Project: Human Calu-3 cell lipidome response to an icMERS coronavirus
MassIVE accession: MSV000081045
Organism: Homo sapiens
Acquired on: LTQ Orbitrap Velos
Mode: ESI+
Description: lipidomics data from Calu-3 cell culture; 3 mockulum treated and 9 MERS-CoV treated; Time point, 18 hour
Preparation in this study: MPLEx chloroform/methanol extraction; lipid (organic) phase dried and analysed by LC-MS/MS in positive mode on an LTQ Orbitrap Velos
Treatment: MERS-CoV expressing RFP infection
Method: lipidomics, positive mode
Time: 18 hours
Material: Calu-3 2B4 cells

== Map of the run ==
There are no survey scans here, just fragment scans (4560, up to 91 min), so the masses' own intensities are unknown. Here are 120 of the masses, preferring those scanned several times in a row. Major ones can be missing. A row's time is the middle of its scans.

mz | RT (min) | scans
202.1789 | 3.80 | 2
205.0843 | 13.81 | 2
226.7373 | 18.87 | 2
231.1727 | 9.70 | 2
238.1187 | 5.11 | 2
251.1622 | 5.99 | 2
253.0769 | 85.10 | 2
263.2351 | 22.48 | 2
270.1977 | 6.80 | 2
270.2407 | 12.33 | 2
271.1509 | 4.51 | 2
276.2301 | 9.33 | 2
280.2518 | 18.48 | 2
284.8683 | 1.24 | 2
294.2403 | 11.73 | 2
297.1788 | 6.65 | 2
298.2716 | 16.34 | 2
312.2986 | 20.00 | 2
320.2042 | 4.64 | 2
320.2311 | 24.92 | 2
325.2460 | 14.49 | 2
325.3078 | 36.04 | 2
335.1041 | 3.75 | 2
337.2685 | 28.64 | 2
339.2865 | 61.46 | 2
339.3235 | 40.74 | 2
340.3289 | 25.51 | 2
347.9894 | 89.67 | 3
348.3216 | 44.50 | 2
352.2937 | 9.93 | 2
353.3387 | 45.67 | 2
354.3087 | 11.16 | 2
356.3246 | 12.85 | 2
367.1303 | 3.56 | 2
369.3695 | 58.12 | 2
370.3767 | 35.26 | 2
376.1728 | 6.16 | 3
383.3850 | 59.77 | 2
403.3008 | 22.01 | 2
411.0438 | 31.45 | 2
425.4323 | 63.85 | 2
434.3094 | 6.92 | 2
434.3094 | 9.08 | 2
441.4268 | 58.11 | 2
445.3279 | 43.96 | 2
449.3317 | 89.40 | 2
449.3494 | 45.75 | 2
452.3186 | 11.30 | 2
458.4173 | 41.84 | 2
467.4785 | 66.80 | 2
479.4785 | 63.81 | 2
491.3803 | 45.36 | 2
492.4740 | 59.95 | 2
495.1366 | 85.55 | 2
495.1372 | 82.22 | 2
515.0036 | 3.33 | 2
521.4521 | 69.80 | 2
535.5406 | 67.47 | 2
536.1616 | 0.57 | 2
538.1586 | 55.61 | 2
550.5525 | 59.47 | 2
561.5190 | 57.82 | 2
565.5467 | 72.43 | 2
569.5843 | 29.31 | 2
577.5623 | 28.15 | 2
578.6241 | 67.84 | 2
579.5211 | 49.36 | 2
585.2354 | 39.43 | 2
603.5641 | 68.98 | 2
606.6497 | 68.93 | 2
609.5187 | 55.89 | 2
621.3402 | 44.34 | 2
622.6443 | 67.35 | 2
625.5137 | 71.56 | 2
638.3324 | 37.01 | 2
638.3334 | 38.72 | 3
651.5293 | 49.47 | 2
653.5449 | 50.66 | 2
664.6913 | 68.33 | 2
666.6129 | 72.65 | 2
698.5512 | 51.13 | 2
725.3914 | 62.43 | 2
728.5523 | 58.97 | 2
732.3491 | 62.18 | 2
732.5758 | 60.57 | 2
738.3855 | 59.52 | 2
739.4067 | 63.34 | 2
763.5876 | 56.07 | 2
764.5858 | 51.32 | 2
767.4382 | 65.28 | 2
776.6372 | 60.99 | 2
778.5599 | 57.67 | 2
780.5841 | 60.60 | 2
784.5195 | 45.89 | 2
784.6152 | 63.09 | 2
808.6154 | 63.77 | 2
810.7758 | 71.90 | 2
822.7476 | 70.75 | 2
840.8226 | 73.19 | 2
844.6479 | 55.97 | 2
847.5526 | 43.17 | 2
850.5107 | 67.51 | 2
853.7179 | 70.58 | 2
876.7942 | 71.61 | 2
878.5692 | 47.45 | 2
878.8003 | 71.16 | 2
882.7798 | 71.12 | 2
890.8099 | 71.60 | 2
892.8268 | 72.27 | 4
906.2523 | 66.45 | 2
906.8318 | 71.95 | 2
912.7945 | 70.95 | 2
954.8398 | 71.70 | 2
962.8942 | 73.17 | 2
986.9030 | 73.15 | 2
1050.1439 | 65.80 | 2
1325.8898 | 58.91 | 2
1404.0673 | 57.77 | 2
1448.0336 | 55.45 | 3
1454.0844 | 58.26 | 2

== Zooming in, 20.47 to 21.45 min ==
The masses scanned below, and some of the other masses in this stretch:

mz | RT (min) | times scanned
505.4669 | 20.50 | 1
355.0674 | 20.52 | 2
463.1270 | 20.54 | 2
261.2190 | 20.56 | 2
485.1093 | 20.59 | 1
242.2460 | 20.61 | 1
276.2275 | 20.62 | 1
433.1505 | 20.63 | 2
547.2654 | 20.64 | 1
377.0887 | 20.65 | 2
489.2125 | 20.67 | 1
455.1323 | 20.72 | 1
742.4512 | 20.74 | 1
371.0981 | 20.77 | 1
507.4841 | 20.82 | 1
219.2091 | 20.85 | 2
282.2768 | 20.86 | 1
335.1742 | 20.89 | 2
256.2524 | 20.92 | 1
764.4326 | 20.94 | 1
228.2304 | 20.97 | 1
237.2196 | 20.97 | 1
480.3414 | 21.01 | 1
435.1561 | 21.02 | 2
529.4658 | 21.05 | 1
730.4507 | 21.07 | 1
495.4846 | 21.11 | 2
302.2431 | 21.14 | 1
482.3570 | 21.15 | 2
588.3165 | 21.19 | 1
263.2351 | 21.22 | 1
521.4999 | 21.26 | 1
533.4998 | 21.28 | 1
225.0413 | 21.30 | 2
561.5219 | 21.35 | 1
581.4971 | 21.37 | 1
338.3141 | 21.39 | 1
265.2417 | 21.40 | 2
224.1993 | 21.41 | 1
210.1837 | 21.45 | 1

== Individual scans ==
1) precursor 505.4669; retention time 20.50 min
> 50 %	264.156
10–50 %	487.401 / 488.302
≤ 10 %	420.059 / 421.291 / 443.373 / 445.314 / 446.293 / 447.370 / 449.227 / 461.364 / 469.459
Best ion formula, uncertain: C30H62N2NaO2+. Another ion of the same compound would help confirm this. Much of the strong signal is not assigned to this ion.

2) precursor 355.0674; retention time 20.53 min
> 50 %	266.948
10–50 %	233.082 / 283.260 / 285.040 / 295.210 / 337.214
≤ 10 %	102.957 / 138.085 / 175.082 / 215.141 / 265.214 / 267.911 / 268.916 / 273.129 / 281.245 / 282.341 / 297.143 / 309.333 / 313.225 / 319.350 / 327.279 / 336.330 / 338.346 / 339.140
Likely siloxane background ion. This scan alone may not settle the call.

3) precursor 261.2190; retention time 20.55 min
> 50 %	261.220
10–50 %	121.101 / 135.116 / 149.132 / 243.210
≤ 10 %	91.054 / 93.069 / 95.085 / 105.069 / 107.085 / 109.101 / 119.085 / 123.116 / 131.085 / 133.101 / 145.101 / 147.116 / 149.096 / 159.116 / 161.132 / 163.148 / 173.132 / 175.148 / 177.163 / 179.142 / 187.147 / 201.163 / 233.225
Ion formula C18H29O+; adduct and structure open.
Peaks:
261.220: C18H29O+ precursor
243.210: C18H27+ loss of H2O
233.225: C17H29+ loss of CO
201.163: C15H21+ loss of C3H8O
187.147: C14H19+ loss of C4H10O
179.142: C12H19O+ loss of C6H10
177.163: C13H21+ loss of C5H8O
175.148: C13H19+ loss of C5H10O
173.132: C13H17+ loss of C5H12O
163.148: C12H19+ loss of C6H10O
161.132: C12H17+ loss of C6H12O
159.116: C12H15+ loss of C6H14O
149.132: C11H17+ loss of C7H12O
149.096: C10H13O+ loss of C8H16
147.116: C11H15+ loss of C7H14O
145.101: C11H13+ loss of C7H16O
135.116: C10H15+ loss of C8H14O
133.101: C10H13+ loss of C8H16O
131.085: C10H11+ loss of C8H18O
123.116: C9H15+ loss of C9H14O
121.101: C9H13+ loss of C9H16O
119.085: C9H11+ loss of C9H18O
109.101: C8H13+ loss of C10H16O
107.085: C8H11+ loss of C10H18O
105.069: C8H9+ loss of C10H20O
95.085: C7H11+ loss of C11H18O
93.069: C7H9+ loss of C11H20O
91.054: C7H7+ loss of C11H22O

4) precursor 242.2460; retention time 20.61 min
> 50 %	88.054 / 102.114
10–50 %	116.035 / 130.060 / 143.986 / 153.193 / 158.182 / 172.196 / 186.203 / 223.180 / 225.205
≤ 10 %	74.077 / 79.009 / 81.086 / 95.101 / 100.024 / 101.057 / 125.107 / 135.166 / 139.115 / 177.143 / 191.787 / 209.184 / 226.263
Best ion formula, uncertain: C15H32NO+. This scan alone may not settle the call. Much of the strong signal is not assigned to this ion.

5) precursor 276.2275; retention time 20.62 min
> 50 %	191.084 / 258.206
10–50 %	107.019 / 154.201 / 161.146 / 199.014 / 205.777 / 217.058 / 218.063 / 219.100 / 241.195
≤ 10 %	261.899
Ion formula C16H31NNaO+; adduct and structure open. Another ion of the same compound would help confirm this.

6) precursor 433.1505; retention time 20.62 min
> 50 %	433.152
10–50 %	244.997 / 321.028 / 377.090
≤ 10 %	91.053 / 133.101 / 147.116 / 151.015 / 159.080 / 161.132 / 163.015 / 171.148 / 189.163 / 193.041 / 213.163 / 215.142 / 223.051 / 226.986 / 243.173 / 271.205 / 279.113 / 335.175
Mass differences fit C4H8 to 377.090. Small ions: 161.132 C12H17+, 147.116 C11H15+. Formula candidates: C24H27NaO4P+, score 0.16. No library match.

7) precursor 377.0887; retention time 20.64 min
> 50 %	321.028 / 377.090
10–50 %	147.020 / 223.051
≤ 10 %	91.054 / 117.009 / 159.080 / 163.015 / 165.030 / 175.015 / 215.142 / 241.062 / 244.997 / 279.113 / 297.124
Likely metal adduct ion.

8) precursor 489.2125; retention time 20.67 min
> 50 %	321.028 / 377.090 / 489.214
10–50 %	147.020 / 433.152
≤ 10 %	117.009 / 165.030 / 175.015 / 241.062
Mass differences fit C4H8 to 433.152. Formula candidates: C23H39O7P2+, score 0.33; C28H35NaO4P+, score 0.10. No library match.

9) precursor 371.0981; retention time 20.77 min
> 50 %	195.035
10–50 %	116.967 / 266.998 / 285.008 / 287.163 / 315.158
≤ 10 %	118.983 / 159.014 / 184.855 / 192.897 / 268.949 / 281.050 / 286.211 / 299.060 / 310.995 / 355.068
Likely siloxane background ion. This scan alone may not settle the call.

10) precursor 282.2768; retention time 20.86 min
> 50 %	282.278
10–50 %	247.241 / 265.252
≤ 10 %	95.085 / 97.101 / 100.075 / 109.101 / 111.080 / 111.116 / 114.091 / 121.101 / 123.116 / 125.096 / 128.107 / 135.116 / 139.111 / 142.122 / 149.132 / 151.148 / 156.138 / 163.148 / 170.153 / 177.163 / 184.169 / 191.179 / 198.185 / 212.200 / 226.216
A weak lead: FA 18:1 amide, C18H35NO, [M+H]+.
Peaks:
282.278: C18H36NO+ precursor
265.252: C18H33O+ loss of NH3
247.241: C18H31+ loss of H2O + NH3
226.216: C14H28NO+ loss of C4H8
212.200: C13H26NO+ loss of C5H10
198.185: C12H24NO+ loss of C6H12
184.169: C11H22NO+ loss of C7H14
170.153: C10H20NO+ loss of C8H16
156.138: C9H18NO+ loss of C9H18
151.148: C11H19+ loss of C7H17NO
149.132: C11H17+
142.122: C8H16NO+ loss of C10H20
139.111: C9H15O+ loss of C9H21N
135.116: C10H15+
128.107: C7H14NO+ loss of C11H22
125.096: C8H13O+ loss of C10H23N
123.116: C9H15+ loss of C9H21NO
121.101: C9H13+
114.091: C6H12NO+ loss of C12H24
111.116: C8H15+ loss of C10H21NO
111.080: C7H11O+ loss of C11H25N
109.101: C8H13+ loss of C10H23NO
100.075: C5H10NO+ loss of C13H26
97.101: C7H13+ loss of C11H23NO
95.085: C7H11+ loss of C11H25NO

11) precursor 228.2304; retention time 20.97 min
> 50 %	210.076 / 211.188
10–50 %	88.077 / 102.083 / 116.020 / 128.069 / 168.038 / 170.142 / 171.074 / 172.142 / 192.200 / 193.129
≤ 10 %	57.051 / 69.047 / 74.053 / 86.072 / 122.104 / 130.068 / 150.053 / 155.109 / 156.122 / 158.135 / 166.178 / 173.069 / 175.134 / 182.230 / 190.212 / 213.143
Best ion formula, uncertain: C14H30NO+. Much of the strong signal is not assigned to this ion.

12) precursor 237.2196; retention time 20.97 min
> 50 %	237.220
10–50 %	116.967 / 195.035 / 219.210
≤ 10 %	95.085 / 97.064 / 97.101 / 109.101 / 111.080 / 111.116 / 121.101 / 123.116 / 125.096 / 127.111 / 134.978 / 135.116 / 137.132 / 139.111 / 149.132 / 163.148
Ion formula C16H29O+; adduct and structure open.

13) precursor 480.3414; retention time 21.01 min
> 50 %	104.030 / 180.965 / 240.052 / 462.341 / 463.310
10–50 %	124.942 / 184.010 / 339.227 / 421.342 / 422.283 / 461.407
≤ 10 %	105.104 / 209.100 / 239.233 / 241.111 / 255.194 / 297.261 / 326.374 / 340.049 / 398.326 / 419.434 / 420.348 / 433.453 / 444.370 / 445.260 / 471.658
Best ion formula, uncertain: C24H51NO6P+. This scan alone may not settle the call.

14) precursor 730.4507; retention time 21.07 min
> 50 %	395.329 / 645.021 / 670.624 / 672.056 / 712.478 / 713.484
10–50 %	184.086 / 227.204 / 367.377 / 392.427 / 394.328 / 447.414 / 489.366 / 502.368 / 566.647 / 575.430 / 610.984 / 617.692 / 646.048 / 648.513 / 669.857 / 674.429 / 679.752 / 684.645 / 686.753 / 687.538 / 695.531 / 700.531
Best ion formula, uncertain: C40H70Cl2NO6+. Another ion of the same compound would help confirm this. Much of the strong signal is not assigned to this ion.

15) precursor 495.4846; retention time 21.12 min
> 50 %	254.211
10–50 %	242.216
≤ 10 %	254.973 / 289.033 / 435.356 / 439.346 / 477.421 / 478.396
Best ion formula, uncertain: C31H63N2O2+. This scan alone may not settle the call.
Peaks:
254.211: C15H28NO2+
Chance of each structure for C31H62N2O2 [M+H]+:
17% N-[(pentadecanoylamino)methyl]pentadecanamide, CCCCCCCCCCCCCCC(=O)NCNC(=O)CCCCCCCCCCCCCC
83% something else

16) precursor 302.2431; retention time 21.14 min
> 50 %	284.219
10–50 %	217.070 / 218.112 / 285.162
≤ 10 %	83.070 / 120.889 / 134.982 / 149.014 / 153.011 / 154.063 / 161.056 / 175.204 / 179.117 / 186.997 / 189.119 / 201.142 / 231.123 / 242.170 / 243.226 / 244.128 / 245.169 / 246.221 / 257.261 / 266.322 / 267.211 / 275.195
Ion formula C18H33NNaO+; adduct and structure open. Another ion of the same compound would help confirm this. Much of the strong signal is not assigned to this ion.

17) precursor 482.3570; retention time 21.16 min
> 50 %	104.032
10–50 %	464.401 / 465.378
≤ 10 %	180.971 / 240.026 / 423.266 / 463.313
Ion formula C24H53NO6P+; adduct and structure open. This scan alone may not settle the call. Much of the strong signal is not assigned to this ion.

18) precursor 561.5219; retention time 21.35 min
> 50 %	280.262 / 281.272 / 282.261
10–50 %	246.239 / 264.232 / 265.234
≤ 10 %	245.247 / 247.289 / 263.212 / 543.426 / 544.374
Best ion formula, uncertain: C36H67N2O2+. What was isolated is the M+2 isotope of that ion.

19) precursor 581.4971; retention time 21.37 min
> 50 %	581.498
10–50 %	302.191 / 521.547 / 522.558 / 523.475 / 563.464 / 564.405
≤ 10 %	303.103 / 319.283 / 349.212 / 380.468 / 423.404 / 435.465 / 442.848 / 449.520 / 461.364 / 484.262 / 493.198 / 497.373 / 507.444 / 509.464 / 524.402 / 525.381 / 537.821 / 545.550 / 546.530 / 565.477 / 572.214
Best ion formula, uncertain: C36H66N2NaO2+. Another ion of the same compound would help confirm this.

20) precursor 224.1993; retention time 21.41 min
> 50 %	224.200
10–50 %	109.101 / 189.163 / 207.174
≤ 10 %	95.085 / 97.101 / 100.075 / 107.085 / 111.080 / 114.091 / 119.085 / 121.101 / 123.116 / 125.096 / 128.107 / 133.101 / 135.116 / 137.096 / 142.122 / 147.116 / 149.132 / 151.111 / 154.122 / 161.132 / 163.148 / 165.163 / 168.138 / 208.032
A weak lead: FA 14:2 amide, C14H25NO, [M+H]+.
Peaks:
224.200: C14H26NO+ precursor
207.174: C14H23O+ loss of NH3
189.163: C14H21+ loss of H2O + NH3
165.163: C12H21+ loss of C2H5NO
163.148: C12H19+ loss of C2H7NO
161.132: C12H17+
149.132: C11H17+ loss of C3H9NO
147.116: C11H15+
142.122: C8H16NO+ loss of C6H10
128.107: C7H14NO+ loss of C7H12
125.096: C8H13O+ loss of C6H13N
123.116: C9H15+ loss of C5H11NO
121.101: C9H13+ loss of C5H13NO
114.091: C6H12NO+ loss of C8H14
111.080: C7H11O+ loss of C7H15N
109.101: C8H13+ loss of C6H13NO
107.085: C8H11+ loss of C6H15NO
100.075: C5H10NO+ loss of C9H16
97.101: C7H13+ loss of C7H13NO
95.085: C7H11+ loss of C7H15NO

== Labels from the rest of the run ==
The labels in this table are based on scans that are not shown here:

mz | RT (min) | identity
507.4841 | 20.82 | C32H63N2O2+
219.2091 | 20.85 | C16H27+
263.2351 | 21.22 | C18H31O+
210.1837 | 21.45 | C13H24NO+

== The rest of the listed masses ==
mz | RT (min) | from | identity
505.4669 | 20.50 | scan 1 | tentatively C30H62N2NaO2+ (the spectrum may be mixed)
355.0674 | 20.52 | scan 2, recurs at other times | probably a siloxane background ion (perhaps background, or a peak's tail)
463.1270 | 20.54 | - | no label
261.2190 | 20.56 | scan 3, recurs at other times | C18H29O+ (perhaps background, or a peak's tail)
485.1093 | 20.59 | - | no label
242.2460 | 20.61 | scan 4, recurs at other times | tentatively C15H32NO+ (the spectrum may be mixed) (perhaps background, or a peak's tail)
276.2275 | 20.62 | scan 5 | probably C16H31NNaO+
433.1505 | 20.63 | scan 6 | no label
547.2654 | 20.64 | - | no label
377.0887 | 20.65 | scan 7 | probably a metal adduct ion
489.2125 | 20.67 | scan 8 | no label
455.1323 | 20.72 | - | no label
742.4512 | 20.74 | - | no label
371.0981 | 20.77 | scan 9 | probably a siloxane background ion
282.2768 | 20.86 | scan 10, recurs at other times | tentatively FA 18:1 amide, C18H35NO [M+H]+, usually a lab contaminant (perhaps background, or a peak's tail)
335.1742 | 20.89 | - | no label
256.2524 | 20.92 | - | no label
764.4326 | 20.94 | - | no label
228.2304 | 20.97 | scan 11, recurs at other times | tentatively C14H30NO+ (the spectrum may be mixed) (perhaps background, or a peak's tail)
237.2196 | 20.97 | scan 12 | probably C16H29O+
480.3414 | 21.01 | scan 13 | tentatively C24H51NO6P+
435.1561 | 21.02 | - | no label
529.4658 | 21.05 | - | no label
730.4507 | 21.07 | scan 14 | tentatively C40H70Cl2NO6+ (the spectrum may be mixed)
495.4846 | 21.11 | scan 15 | tentatively C31H63N2O2+
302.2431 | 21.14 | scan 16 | probably C18H33NNaO+ (the spectrum may be mixed)
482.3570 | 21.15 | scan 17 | probably C24H53NO6P+ (the spectrum may be mixed)
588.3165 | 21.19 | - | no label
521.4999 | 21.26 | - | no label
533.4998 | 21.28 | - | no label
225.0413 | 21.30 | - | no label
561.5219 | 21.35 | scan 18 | perhaps an isotope peak of C36H67N2O2+
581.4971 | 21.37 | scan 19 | tentatively C36H66N2NaO2+
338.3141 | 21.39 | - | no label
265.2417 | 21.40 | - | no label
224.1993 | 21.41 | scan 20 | tentatively FA 14:2 amide, C14H25NO [M+H]+